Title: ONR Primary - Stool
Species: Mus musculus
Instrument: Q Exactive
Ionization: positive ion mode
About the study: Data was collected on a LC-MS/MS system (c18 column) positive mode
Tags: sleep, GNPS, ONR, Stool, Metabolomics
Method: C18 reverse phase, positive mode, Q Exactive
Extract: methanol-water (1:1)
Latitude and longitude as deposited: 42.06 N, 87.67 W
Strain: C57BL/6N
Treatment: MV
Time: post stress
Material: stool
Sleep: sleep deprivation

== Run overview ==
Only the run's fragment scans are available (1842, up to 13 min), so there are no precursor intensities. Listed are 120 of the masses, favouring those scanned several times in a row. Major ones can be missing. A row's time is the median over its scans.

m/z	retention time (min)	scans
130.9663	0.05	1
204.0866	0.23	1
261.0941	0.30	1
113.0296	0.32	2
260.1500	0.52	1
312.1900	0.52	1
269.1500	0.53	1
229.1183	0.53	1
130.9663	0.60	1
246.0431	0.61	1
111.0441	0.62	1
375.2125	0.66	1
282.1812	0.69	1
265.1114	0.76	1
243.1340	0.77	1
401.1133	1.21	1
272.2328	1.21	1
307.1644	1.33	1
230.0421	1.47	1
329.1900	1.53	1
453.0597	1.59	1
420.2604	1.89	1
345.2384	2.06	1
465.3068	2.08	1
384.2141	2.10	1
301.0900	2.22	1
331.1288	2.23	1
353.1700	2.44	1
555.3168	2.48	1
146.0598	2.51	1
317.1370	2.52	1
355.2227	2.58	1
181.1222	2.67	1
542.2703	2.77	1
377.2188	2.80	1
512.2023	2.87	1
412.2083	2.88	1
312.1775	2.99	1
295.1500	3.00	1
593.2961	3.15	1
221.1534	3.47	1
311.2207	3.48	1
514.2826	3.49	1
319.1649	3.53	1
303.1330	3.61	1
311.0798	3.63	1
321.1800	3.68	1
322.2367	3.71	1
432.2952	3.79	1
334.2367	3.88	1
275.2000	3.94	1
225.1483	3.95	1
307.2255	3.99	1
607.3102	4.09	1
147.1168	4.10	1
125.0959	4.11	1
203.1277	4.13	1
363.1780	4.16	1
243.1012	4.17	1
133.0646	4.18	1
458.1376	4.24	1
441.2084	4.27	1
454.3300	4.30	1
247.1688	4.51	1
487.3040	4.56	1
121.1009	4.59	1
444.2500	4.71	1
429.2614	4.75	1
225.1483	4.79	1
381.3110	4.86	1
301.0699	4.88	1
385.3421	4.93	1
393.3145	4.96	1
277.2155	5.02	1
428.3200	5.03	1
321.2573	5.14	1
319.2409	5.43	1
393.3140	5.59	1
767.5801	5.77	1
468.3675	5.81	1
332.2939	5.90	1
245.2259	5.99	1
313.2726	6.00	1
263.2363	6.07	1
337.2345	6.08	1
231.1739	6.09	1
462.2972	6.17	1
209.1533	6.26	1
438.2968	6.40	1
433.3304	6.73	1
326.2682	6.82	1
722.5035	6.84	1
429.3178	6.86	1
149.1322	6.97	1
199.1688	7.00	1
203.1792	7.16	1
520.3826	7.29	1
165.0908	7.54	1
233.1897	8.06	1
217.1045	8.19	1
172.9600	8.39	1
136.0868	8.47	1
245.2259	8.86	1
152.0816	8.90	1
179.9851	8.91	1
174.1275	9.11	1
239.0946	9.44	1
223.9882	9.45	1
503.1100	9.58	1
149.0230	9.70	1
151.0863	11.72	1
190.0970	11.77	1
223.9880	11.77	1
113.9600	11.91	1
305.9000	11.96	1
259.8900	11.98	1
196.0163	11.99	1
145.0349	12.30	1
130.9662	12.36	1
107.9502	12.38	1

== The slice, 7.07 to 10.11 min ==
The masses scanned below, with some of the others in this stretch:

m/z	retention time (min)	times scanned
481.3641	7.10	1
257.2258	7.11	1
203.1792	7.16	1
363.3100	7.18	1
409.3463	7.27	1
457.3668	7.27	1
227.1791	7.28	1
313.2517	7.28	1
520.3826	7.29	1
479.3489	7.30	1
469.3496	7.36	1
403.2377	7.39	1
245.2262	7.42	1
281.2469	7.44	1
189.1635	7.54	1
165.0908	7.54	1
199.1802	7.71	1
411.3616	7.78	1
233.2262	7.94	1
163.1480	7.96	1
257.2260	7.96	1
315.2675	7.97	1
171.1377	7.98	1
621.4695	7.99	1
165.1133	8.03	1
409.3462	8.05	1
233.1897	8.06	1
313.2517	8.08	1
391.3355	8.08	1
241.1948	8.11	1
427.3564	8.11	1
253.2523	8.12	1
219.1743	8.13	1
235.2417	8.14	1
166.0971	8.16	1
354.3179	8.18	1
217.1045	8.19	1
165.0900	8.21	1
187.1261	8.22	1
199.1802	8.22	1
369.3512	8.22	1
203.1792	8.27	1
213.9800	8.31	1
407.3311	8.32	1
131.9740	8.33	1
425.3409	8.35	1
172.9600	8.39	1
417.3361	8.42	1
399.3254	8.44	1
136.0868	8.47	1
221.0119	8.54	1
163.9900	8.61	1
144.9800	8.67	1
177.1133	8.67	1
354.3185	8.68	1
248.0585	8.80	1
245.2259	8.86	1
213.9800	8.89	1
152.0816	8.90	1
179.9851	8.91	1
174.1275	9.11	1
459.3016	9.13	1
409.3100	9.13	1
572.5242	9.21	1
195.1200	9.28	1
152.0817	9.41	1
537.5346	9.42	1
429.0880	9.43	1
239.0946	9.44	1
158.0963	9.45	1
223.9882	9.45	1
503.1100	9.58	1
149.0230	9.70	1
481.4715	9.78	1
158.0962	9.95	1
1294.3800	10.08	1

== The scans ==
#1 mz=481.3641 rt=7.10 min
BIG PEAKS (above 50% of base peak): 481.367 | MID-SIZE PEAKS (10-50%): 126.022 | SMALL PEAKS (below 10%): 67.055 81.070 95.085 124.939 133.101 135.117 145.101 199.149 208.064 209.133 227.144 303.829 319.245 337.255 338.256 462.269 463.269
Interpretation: Fragments with one fitting formula: 145.101 C11H13+, 135.117 C10H15+, 133.101 C10H13+, 95.085 C7H11+, 81.070 C6H9+, 67.055 C5H7+.

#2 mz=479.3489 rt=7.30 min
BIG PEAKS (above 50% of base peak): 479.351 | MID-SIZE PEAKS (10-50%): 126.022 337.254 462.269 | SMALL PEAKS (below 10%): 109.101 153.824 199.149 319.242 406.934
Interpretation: The ion is C30H48NaO3+. This ion alone may not settle the call.

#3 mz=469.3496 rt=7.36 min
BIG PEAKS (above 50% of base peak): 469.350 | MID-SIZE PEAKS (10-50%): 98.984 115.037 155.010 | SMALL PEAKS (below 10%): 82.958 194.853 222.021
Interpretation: Formula candidates: C25H50NaO6+ 0.10.

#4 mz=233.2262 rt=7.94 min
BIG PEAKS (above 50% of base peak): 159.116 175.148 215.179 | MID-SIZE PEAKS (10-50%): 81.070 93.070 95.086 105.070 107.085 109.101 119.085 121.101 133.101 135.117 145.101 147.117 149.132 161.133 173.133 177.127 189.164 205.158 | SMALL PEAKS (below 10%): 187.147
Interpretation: Best ion formula, uncertain: C17H29+.
Peak assignments: 81.070 C6H9+ loss of C11H20 | 93.070 C7H9+ loss of C10H20 | 95.086 C7H11+ loss of C10H18 | 105.070 C8H9+ loss of C9H20 | 107.085 C8H11+ loss of C9H18 | 109.101 C8H13+ loss of C9H16 | 119.085 C9H11+ loss of C8H18 | 121.101 C9H13+ loss of C8H16 | 133.101 C10H13+ loss of C7H16 | 135.117 C10H15+ loss of C7H14 | 147.117 C11H15+ loss of C6H14 | 149.132 C11H17+ loss of C6H12 | 161.133 C12H17+ loss of C5H12 | 175.148 C13H19+ loss of C4H10 | 189.164 C14H21+ loss of C3H8

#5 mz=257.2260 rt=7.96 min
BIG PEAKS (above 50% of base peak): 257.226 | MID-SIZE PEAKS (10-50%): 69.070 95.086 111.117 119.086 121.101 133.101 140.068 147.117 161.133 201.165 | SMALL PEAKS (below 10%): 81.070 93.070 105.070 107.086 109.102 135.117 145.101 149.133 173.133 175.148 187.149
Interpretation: The ion is C19H29+.
Peak assignments: 69.070 C5H9+ loss of C14H20 | 81.070 C6H9+ loss of C13H20 | 93.070 C7H9+ loss of C12H20 | 95.086 C7H11+ loss of C12H18 | 105.070 C8H9+ loss of C11H20 | 107.086 C8H11+ loss of C11H18 | 109.102 C8H13+ loss of C11H16 | 111.117 C8H15+ loss of C11H14 | 119.086 C9H11+ loss of C10H18 | 121.101 C9H13+ loss of C10H16 | 133.101 C10H13+ loss of C9H16 | 135.117 C10H15+ loss of C9H14 | 145.101 C11H13+ loss of C8H16 | 147.117 C11H15+ loss of C8H14 | 149.133 C11H17+ loss of C8H12 | 161.133 C12H17+ loss of C7H12 | 173.133 C13H17+ loss of C6H12 | 175.148 C13H19+ loss of C6H10 | 187.149 C14H19+ loss of C5H10 | 257.226 C19H29+ precursor

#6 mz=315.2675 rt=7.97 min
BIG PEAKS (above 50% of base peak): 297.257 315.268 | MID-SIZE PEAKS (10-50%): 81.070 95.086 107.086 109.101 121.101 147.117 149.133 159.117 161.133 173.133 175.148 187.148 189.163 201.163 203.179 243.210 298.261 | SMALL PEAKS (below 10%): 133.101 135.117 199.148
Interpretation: The ion is C22H35O+. Class: Steroids and steroid derivatives.
Peak assignments: 81.070 C6H9+ | 95.086 C7H11+ | 107.086 C8H11+ | 109.101 C8H13+ | 121.101 C9H13+ loss of C13H22O | 133.101 C10H13+ loss of C12H22O | 135.117 C10H15+ loss of C12H20O | 147.117 C11H15+ loss of C11H20O | 149.133 C11H17+ loss of C11H18O | 159.117 C12H15+ loss of C10H20O | 161.133 C12H17+ loss of C10H18O | 173.133 C13H17+ loss of C9H18O | 175.148 C13H19+ loss of C9H16O | 187.148 C14H19+ loss of C8H16O | 189.163 C14H21+ loss of C8H14O | 199.148 C15H19+ loss of C7H16O | 201.163 C15H21+ loss of C7H14O | 203.179 C15H23+ loss of C7H12O | 243.210 C18H27+ loss of C4H8O | 297.257 C22H33+ loss of H2O | 315.268 C22H35O+ precursor

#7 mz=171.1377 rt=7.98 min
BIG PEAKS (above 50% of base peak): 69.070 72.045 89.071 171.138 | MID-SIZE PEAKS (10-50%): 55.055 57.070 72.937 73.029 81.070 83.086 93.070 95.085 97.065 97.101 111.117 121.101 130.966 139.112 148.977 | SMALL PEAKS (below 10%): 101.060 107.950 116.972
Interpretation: Likely formula C10H18O2 ([M+H]+, ion C10H19O2+).
Peak assignments: 55.055 C4H7+ loss of C6H12O2 | 57.070 C4H9+ loss of C6H10O2 | 69.070 C5H9+ loss of C5H10O2 | 73.029 C3H5O2+ loss of C7H14 | 81.070 C6H9+ loss of C4H10O2 | 83.086 C6H11+ loss of C4H8O2 | 93.070 C7H9+ | 95.085 C7H11+ loss of C3H8O2 | 97.065 C6H9O+ loss of C4H10O | 97.101 C7H13+ loss of C3H6O2 | 101.060 C5H9O2+ loss of C5H10 | 111.117 C8H15+ loss of C2H4O2 | 121.101 C9H13+ | 139.112 C9H15O+ loss of CH4O | 171.138 C10H19O2+ precursor

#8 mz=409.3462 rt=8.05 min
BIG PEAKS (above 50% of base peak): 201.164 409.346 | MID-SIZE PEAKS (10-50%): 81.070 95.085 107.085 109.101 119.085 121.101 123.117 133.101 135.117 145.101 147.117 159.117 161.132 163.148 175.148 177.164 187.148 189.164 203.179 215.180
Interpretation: The ion is C29H45O+.
Peak assignments: 81.070 C6H9+ | 95.085 C7H11+ | 107.085 C8H11+ | 109.101 C8H13+ | 119.085 C9H11+ | 121.101 C9H13+ | 123.117 C9H15+ | 133.101 C10H13+ | 135.117 C10H15+ | 145.101 C11H13+ | 147.117 C11H15+ | 159.117 C12H15+ | 161.132 C12H17+ | 163.148 C12H19+ | 175.148 C13H19+ | 177.164 C13H21+ | 187.148 C14H19+ | 189.164 C14H21+ | 201.164 C15H21+ | 203.179 C15H23+ | 215.180 C16H23+ loss of C13H22O | 409.346 C29H45O+ precursor

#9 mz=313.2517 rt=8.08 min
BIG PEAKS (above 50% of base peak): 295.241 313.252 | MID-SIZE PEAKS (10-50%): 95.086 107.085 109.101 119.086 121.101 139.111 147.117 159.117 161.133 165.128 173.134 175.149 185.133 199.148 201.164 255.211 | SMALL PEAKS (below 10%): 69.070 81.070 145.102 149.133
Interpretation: The ion is C22H33O+.
Ranked candidates: CC(C=O)C1CCC2C3=CC=C4CCCCC4(C)C3CCC21C as [M+H]+ 0.11 | CC(C=O)C1CCC2C3CC=C4CC(O)CCC4(C)C3CCC12C as [M+H-H2O]+ 0.08 | CC(=O)C1CCC2C3=CC=C4CC(C)CCC4(C)C3CCC12C as [M+H]+ 0.04 | CC(=O)C1C(C)CC2C3CCC4CC=CCC4(C)C3=CCC21C as [M+H]+ 0.04 | not listed 0.73
Peak assignments: 69.070 C5H9+ | 81.070 C6H9+ | 95.086 C7H11+ | 107.085 C8H11+ | 109.101 C8H13+ | 119.086 C9H11+ loss of C13H22O | 121.101 C9H13+ loss of C13H20O | 139.111 C9H15O+ loss of C13H18 | 145.102 C11H13+ loss of C11H20O | 147.117 C11H15+ loss of C11H18O | 149.133 C11H17+ loss of C11H16O | 159.117 C12H15+ loss of C10H18O | 161.133 C12H17+ loss of C10H16O | 165.128 C11H17O+ loss of C11H16 | 185.133 C14H17+ loss of C8H16O | 199.148 C15H19+ loss of C7H14O | 201.164 C15H21+ loss of C7H12O | 255.211 C19H27+ loss of C3H6O | 295.241 C22H31+ loss of H2O | 313.252 C22H33O+ precursor

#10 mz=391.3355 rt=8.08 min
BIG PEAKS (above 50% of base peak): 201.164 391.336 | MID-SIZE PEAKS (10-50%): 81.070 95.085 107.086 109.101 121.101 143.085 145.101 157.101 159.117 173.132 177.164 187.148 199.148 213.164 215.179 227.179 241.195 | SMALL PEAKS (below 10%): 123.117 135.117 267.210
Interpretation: The ion is C29H43+. This ion alone may not settle the call.
Peak assignments: 81.070 C6H9+ | 95.085 C7H11+ | 107.086 C8H11+ | 109.101 C8H13+ | 121.101 C9H13+ | 123.117 C9H15+ | 135.117 C10H15+ | 143.085 C11H11+ | 145.101 C11H13+ | 157.101 C12H13+ | 159.117 C12H15+ | 173.132 C13H17+ | 177.164 C13H21+ | 187.148 C14H19+ | 199.148 C15H19+ loss of C14H24 | 201.164 C15H21+ loss of C14H22 | 213.164 C16H21+ loss of C13H22 | 215.179 C16H23+ loss of C13H20 | 227.179 C17H23+ loss of C12H20 | 241.195 C18H25+ loss of C11H18 | 267.210 C20H27+ loss of C9H16 | 391.336 C29H43+ precursor

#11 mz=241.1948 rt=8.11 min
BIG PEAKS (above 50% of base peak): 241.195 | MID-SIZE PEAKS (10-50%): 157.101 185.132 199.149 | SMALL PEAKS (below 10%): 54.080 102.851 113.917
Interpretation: The ion is C18H25+.
Peak assignments: 157.101 C12H13+ loss of C6H12 | 185.132 C14H17+ loss of C4H8 | 199.149 C15H19+ loss of C3H6 | 241.195 C18H25+ precursor

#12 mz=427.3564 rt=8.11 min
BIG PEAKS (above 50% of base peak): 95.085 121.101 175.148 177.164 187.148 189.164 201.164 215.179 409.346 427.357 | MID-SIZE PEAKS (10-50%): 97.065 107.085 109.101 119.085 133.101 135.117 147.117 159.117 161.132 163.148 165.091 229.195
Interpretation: The ion is C29H47O2+.
Peak assignments: 95.085 C7H11+ | 97.065 C6H9O+ | 107.085 C8H11+ | 109.101 C8H13+ | 119.085 C9H11+ | 121.101 C9H13+ | 133.101 C10H13+ | 135.117 C10H15+ | 147.117 C11H15+ | 159.117 C12H15+ | 161.132 C12H17+ | 163.148 C12H19+ | 165.091 C10H13O2+ | 175.148 C13H19+ | 177.164 C13H21+ | 187.148 C14H19+ | 189.164 C14H21+ | 201.164 C15H21+ | 215.179 C16H23+ | 229.195 C17H25+ loss of C12H22O2 | 409.346 C29H45O+ loss of H2O | 427.357 C29H47O2+ precursor

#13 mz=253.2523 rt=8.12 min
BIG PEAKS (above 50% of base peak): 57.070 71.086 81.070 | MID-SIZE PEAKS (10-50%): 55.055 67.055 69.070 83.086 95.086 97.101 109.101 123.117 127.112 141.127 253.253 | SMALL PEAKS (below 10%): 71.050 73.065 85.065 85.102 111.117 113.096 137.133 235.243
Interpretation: The ion is C17H33O+. Class: Fatty Acyls.
Peak assignments: 55.055 C4H7+ loss of C13H26O | 57.070 C4H9+ loss of C13H24O | 67.055 C5H7+ loss of C12H26O | 69.070 C5H9+ loss of C12H24O | 71.086 C5H11+ loss of C12H22O | 73.065 C4H9O+ loss of C13H24 | 81.070 C6H9+ loss of C11H24O | 83.086 C6H11+ loss of C11H22O | 85.102 C6H13+ loss of C11H20O | 95.086 C7H11+ loss of C10H22O | 97.101 C7H13+ loss of C10H20O | 109.101 C8H13+ loss of C9H20O | 111.117 C8H15+ loss of C9H18O | 113.096 C7H13O+ loss of C10H20 | 123.117 C9H15+ loss of C8H18O | 127.112 C8H15O+ loss of C9H18 | 141.127 C9H17O+ loss of C8H16 | 235.243 C17H31+ loss of H2O | 253.253 C17H33O+ precursor

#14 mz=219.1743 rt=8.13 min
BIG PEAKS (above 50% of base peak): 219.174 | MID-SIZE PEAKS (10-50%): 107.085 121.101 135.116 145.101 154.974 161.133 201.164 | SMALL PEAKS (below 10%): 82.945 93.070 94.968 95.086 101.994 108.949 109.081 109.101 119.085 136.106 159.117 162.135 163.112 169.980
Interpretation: The ion is C15H23O+.
Peak assignments: 93.070 C7H9+ loss of C8H14O | 95.086 C7H11+ loss of C8H12O | 107.085 C8H11+ loss of C7H12O | 109.101 C8H13+ loss of C7H10O | 119.085 C9H11+ loss of C6H12O | 121.101 C9H13+ loss of C6H10O | 135.116 C10H15+ loss of C5H8O | 145.101 C11H13+ loss of C4H10O | 159.117 C12H15+ loss of C3H8O | 161.133 C12H17+ loss of C3H6O | 163.112 C11H15O+ loss of C4H8 | 201.164 C15H21+ loss of H2O | 219.174 C15H23O+ precursor

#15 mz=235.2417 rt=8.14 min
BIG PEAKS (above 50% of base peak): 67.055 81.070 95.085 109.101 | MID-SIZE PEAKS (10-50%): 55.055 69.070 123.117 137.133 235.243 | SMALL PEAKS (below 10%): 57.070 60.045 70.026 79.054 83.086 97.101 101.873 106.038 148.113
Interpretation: The ion is C17H31+.
Ranked candidates: heptadeca-8,10-dien-7-ol, CCCCCCC=CC=CC(O)CCCCCC as [M+H-H2O]+ 0.07 | heptadeca-9,11-dien-8-ol, CCCCCC=CC=CC(O)CCCCCCC as [M+H-H2O]+ 0.07 | heptadeca-7,9-dien-6-ol, CCCCCCCC=CC=CC(O)CCCCC as [M+H-H2O]+ 0.07 | 3Z,6Z,9Z-Heptadecatriene, CCC=CCC=CCC=CCCCCCCC as [M+H]+ 0.07 | not listed 0.72
Peak assignments: 55.055 C4H7+ loss of C13H24 | 57.070 C4H9+ loss of C13H22 | 67.055 C5H7+ loss of C12H24 | 69.070 C5H9+ loss of C12H22 | 81.070 C6H9+ loss of C11H22 | 83.086 C6H11+ loss of C11H20 | 95.085 C7H11+ loss of C10H20 | 97.101 C7H13+ loss of C10H18 | 109.101 C8H13+ loss of C9H18 | 123.117 C9H15+ loss of C8H16 | 137.133 C10H17+ loss of C7H14 | 235.243 C17H31+ precursor

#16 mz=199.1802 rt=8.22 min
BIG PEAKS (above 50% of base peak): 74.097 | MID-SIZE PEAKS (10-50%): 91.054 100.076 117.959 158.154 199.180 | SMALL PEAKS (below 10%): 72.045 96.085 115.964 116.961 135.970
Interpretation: Likely formula C11H22N2O ([M+H]+, ion C11H23N2O+). Class: Organic carbonic acids and derivatives.
Ranked candidates for C11H22N2O [M+H]+: 3-cyclohexyl-1,1-diethylurea, CCN(CC)C(=O)NC1CCCCC1 0.38 | not listed 0.62
Peak assignments: 72.045 C3H6NO+ loss of C8H17N | 74.097 C4H12N+ loss of C7H11NO | 91.054 C7H7+ | 100.076 C5H10NO+ loss of C6H13N | 158.154 C9H20NO+ loss of C2H3N | 199.180 C11H23N2O+ precursor

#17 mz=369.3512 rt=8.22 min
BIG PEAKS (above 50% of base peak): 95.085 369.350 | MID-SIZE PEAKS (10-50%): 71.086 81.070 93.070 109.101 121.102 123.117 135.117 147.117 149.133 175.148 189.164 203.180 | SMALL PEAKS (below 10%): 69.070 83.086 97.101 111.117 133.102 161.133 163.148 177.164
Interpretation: The ion is C27H45+. Class: Steroids and steroid derivatives.
Peak assignments: 69.070 C5H9+ | 71.086 C5H11+ | 81.070 C6H9+ | 83.086 C6H11+ | 93.070 C7H9+ | 95.085 C7H11+ | 97.101 C7H13+ | 109.101 C8H13+ | 111.117 C8H15+ | 121.102 C9H13+ | 123.117 C9H15+ | 133.102 C10H13+ | 135.117 C10H15+ | 147.117 C11H15+ | 149.133 C11H17+ | 161.133 C12H17+ | 163.148 C12H19+ | 175.148 C13H19+ loss of C14H26 | 177.164 C13H21+ loss of C14H24 | 189.164 C14H21+ loss of C13H24 | 203.180 C15H23+ loss of C12H22 | 369.350 C27H45+ precursor

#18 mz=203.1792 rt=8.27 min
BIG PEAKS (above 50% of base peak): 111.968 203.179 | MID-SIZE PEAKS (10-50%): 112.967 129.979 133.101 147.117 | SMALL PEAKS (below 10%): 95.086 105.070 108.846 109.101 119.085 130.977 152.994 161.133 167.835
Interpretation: Best ion formula, uncertain: C15H23+. This spectrum alone may not be enough to confirm it. Much of the strong signal is not assigned to this ion.

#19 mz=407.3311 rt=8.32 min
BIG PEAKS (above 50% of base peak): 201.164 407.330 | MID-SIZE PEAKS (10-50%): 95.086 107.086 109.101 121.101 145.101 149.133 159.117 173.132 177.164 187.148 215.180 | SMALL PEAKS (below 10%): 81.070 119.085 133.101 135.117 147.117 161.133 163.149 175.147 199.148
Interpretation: The ion is C29H43O+.
Peak assignments: 81.070 C6H9+ | 95.086 C7H11+ | 107.086 C8H11+ | 109.101 C8H13+ | 119.085 C9H11+ | 121.101 C9H13+ | 133.101 C10H13+ | 135.117 C10H15+ | 145.101 C11H13+ | 147.117 C11H15+ | 149.133 C11H17+ | 159.117 C12H15+ | 161.133 C12H17+ | 163.149 C12H19+ | 173.132 C13H17+ | 175.147 C13H19+ | 177.164 C13H21+ | 187.148 C14H19+ | 199.148 C15H19+ | 201.164 C15H21+ | 215.180 C16H23+ loss of C13H20O | 407.330 C29H43O+ precursor

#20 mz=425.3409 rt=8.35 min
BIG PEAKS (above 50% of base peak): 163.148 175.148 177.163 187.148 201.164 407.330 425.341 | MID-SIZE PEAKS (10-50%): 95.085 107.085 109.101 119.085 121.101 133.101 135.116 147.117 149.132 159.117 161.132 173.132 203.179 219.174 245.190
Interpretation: The ion is C29H45O2+.
Peak assignments: 95.085 C7H11+ | 107.085 C8H11+ | 109.101 C8H13+ | 119.085 C9H11+ | 121.101 C9H13+ | 133.101 C10H13+ | 135.116 C10H15+ | 147.117 C11H15+ | 149.132 C11H17+ | 159.117 C12H15+ | 161.132 C12H17+ | 163.148 C12H19+ | 173.132 C13H17+ | 175.148 C13H19+ | 177.163 C13H21+ | 187.148 C14H19+ | 201.164 C15H21+ | 203.179 C15H23+ | 219.174 C15H23O+ | 245.190 C17H25O+ loss of C12H20O | 407.330 C29H43O+ loss of H2O | 425.341 C29H45O2+ precursor

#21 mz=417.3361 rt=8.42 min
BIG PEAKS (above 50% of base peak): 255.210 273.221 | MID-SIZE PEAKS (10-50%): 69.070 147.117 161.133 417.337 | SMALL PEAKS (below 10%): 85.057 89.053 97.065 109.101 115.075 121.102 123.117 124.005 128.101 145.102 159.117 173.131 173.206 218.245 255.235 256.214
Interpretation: Putatively Tigogenin (C27H44O3, [M+H]+): CC1CCC2(OC1)OC1CC3C4CCC5CC(O)CCC5(C)C4CCC3(C)C1C2C. Belongs to Prenol lipids.
Peak assignments: 69.070 C5H9+ | 97.065 C6H9O+ | 109.101 C8H13+ | 115.075 C6H11O2+ | 121.102 C9H13+ | 147.117 C11H15+ | 159.117 C12H15+ | 161.133 C12H17+ | 255.210 C19H27+ loss of C8H18O3 | 273.221 C19H29O+ loss of C8H16O2 | 417.337 C27H45O3+ precursor

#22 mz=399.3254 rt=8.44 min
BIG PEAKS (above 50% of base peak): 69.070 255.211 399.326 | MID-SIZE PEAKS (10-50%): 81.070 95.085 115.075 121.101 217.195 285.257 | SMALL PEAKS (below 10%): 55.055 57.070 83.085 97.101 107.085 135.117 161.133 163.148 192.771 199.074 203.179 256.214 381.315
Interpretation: The ion is C27H43O2+. Class: Prenol lipids.
Peak assignments: 55.055 C4H7+ | 57.070 C4H9+ | 69.070 C5H9+ | 81.070 C6H9+ | 83.085 C6H11+ | 95.085 C7H11+ | 97.101 C7H13+ | 107.085 C8H11+ | 115.075 C6H11O2+ | 121.101 C9H13+ | 135.117 C10H15+ | 161.133 C12H17+ | 163.148 C12H19+ | 203.179 C15H23+ loss of C12H20O2 | 217.195 C16H25+ loss of C11H18O2 | 255.211 C19H27+ loss of C8H16O2 | 285.257 C21H33+ loss of C6H10O2 | 381.315 C27H41O+ loss of H2O | 399.326 C27H43O2+ precursor

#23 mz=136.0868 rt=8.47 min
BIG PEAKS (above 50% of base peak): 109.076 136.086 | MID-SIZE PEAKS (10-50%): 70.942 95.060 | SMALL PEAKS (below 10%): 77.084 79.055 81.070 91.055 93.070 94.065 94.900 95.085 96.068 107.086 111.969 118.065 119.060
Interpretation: The ion is C7H10N3+.
Peak assignments: 79.055 C6H7+ loss of CH3N3 | 81.070 C6H9+ loss of CHN3 | 94.065 C6H8N+ loss of CH2N2 | 95.060 C5H7N2+ loss of C2H3N | 109.076 C6H9N2+ loss of HCN | 119.060 C7H7N2+ loss of NH3 | 136.086 C7H10N3+ precursor

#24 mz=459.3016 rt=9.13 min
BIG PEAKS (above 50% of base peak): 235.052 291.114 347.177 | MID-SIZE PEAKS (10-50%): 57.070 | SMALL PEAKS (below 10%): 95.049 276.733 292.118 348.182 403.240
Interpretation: Likely formula C28H43O3P ([M+H]+, ion C28H44O3P+). Class: Benzene and substituted derivatives.
Ranked candidates for C28H43O3P [M+H]+: bis(2,4-ditert-butylphenyl) hydrogen phosphite, CC(C)(C)c1ccc(OP(O)Oc2ccc(C(C)(C)C)cc2C(C)(C)C)c(C(C)(C)C)c1 0.49 | bis(3,5-ditert-butylphenyl) hydrogen phosphite, CC(C)(C)c1cc(OP(O)Oc2cc(C(C)(C)C)cc(C(C)(C)C)c2)cc(C(C)(C)C)c1 0.03 | bis(3,4-ditert-butylphenyl) hydrogen phosphite, CC(C)(C)c1ccc(OP(O)Oc2ccc(C(C)(C)C)c(C(C)(C)C)c2)cc1C(C)(C)C 0.03 | not listed 0.45
Peak assignments: 57.070 C4H9+ | 235.052 C12H12O3P+ | 291.114 C16H20O3P+ loss of C12H24 | 347.177 C20H28O3P+ loss of C8H16 | 403.240 C24H36O3P+ loss of C4H8

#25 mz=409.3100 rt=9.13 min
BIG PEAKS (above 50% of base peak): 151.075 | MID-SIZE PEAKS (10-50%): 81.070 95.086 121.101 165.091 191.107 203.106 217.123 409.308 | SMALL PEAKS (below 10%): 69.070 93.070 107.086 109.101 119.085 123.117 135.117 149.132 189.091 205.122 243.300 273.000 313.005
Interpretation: The ion is C28H41O2+. Class: Prenol lipids.
Ranked candidates for C28H42O3 [M+H-H2O]+: 13'-Hydroxy-gamma-tocotrienol, CC(=CCCC(C)=CCCC(C)=CCCC1(C)CCc2cc(O)c(C)c(C)c2O1)CO 0.13 | not listed 0.87
Peak assignments: 69.070 C5H9+ | 81.070 C6H9+ | 93.070 C7H9+ | 95.086 C7H11+ | 107.086 C8H11+ | 109.101 C8H13+ | 119.085 C9H11+ | 121.101 C9H13+ | 123.117 C9H15+ | 135.117 C10H15+ | 149.132 C11H17+ | 151.075 C9H11O2+ | 165.091 C10H13O2+ | 189.091 C12H13O2+ | 191.107 C12H15O2+ | 203.106 C13H15O2+ | 205.122 C13H17O2+ | 217.123 C14H17O2+ loss of C14H24 | 409.308 C28H41O2+ precursor

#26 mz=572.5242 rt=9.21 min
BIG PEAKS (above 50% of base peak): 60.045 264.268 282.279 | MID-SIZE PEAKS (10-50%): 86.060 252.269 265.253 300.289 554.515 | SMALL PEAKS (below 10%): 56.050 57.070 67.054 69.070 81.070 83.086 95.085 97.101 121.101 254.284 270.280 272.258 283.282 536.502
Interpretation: Likely formula C34H69NO5 ([M+H]+, ion C34H70NO5+). Class: Sphingolipids.
Peak assignments: 56.050 C3H6N+ | 57.070 C4H9+ | 60.045 C2H6NO+ | 67.054 C5H7+ | 69.070 C5H9+ | 81.070 C6H9+ | 83.086 C6H11+ | 86.060 C4H8NO+ | 97.101 C7H13+ | 121.101 C9H13+ | 252.269 C17H34N+ | 264.268 C18H34N+ | 265.253 C18H33O+ | 270.280 C17H36NO+ | 272.258 C16H34NO2+ | 282.279 C18H36NO+ | 300.289 C18H38NO2+ | 536.502 C34H66NO3+ loss of 2 H2O | 554.515 C34H68NO4+ loss of H2O

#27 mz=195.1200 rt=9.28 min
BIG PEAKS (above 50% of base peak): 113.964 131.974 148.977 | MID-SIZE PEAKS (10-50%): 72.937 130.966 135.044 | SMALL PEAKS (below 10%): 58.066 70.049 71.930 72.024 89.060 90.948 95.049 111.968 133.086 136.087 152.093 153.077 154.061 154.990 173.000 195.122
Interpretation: Unknown.

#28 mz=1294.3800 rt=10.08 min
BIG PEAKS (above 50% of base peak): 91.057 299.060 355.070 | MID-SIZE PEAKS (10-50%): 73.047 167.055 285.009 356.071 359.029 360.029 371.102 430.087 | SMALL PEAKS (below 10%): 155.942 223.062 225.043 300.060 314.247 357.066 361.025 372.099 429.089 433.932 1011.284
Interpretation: Reads as siloxane background ion.

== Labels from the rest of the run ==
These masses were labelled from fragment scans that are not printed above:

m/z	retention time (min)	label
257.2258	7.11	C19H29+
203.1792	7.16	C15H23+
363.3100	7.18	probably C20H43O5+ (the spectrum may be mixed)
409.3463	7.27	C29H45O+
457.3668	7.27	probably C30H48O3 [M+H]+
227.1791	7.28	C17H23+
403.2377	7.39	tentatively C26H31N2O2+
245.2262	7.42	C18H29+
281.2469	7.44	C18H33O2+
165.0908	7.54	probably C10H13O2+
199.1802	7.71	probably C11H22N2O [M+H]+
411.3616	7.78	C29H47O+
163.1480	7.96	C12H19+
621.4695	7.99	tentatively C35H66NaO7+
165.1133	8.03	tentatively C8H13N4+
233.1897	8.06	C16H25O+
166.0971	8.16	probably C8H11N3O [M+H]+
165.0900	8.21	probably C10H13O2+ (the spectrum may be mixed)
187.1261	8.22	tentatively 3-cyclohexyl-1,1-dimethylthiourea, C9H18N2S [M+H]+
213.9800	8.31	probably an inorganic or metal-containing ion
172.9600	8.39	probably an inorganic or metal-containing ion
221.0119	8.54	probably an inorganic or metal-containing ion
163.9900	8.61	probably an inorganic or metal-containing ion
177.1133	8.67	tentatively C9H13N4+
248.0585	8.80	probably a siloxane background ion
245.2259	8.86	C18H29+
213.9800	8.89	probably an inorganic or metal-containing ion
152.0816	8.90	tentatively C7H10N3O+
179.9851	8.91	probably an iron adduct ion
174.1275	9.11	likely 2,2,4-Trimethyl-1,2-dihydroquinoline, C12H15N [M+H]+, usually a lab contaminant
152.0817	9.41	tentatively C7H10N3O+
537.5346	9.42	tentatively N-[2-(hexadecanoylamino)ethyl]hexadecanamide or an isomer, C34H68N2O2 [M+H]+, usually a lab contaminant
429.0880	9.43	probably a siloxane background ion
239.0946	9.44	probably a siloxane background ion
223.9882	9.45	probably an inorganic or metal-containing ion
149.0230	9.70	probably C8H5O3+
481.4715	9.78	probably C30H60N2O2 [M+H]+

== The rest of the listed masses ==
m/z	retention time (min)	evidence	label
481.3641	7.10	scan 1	unknown
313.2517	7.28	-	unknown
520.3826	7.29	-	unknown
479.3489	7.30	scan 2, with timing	probably [M+Na]+ of the molecule that gives 457.3668 (C30H48O3)
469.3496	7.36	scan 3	unknown
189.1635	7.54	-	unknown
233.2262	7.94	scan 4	tentatively C17H29+
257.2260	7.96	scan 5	C19H29+
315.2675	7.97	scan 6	C22H35O+
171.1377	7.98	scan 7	probably C10H18O2 [M+H]+
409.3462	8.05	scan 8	C29H45O+
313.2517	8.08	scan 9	C22H33O+
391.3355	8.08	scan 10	probably C29H43+
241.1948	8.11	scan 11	C18H25+
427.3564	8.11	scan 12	C29H47O2+
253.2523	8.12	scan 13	C17H33O+
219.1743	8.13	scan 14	C15H23O+
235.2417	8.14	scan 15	C17H31+
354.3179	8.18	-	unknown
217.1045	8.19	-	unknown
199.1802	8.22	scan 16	probably C11H22N2O [M+H]+
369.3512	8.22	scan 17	C27H45+
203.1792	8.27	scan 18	tentatively C15H23+ (the spectrum may be mixed)
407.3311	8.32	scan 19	C29H43O+
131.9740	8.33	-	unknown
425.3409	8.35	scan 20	C29H45O2+
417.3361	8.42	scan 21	putatively Tigogenin, C27H44O3 [M+H]+
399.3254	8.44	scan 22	C27H43O2+
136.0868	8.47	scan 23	C7H10N3+
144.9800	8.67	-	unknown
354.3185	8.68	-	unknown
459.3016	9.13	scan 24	probably C28H43O3P [M+H]+
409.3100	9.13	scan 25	C28H41O2+
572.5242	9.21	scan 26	probably C34H69NO5 [M+H]+
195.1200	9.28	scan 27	unknown
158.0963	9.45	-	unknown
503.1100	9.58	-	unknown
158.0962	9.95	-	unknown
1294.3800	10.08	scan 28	probably a siloxane background ion

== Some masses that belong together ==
- At 7.27 min, 2 masses probably come from one molecule, C30H48O3: 457.3668 [M+H]+ and 479.3489 [M+Na]+.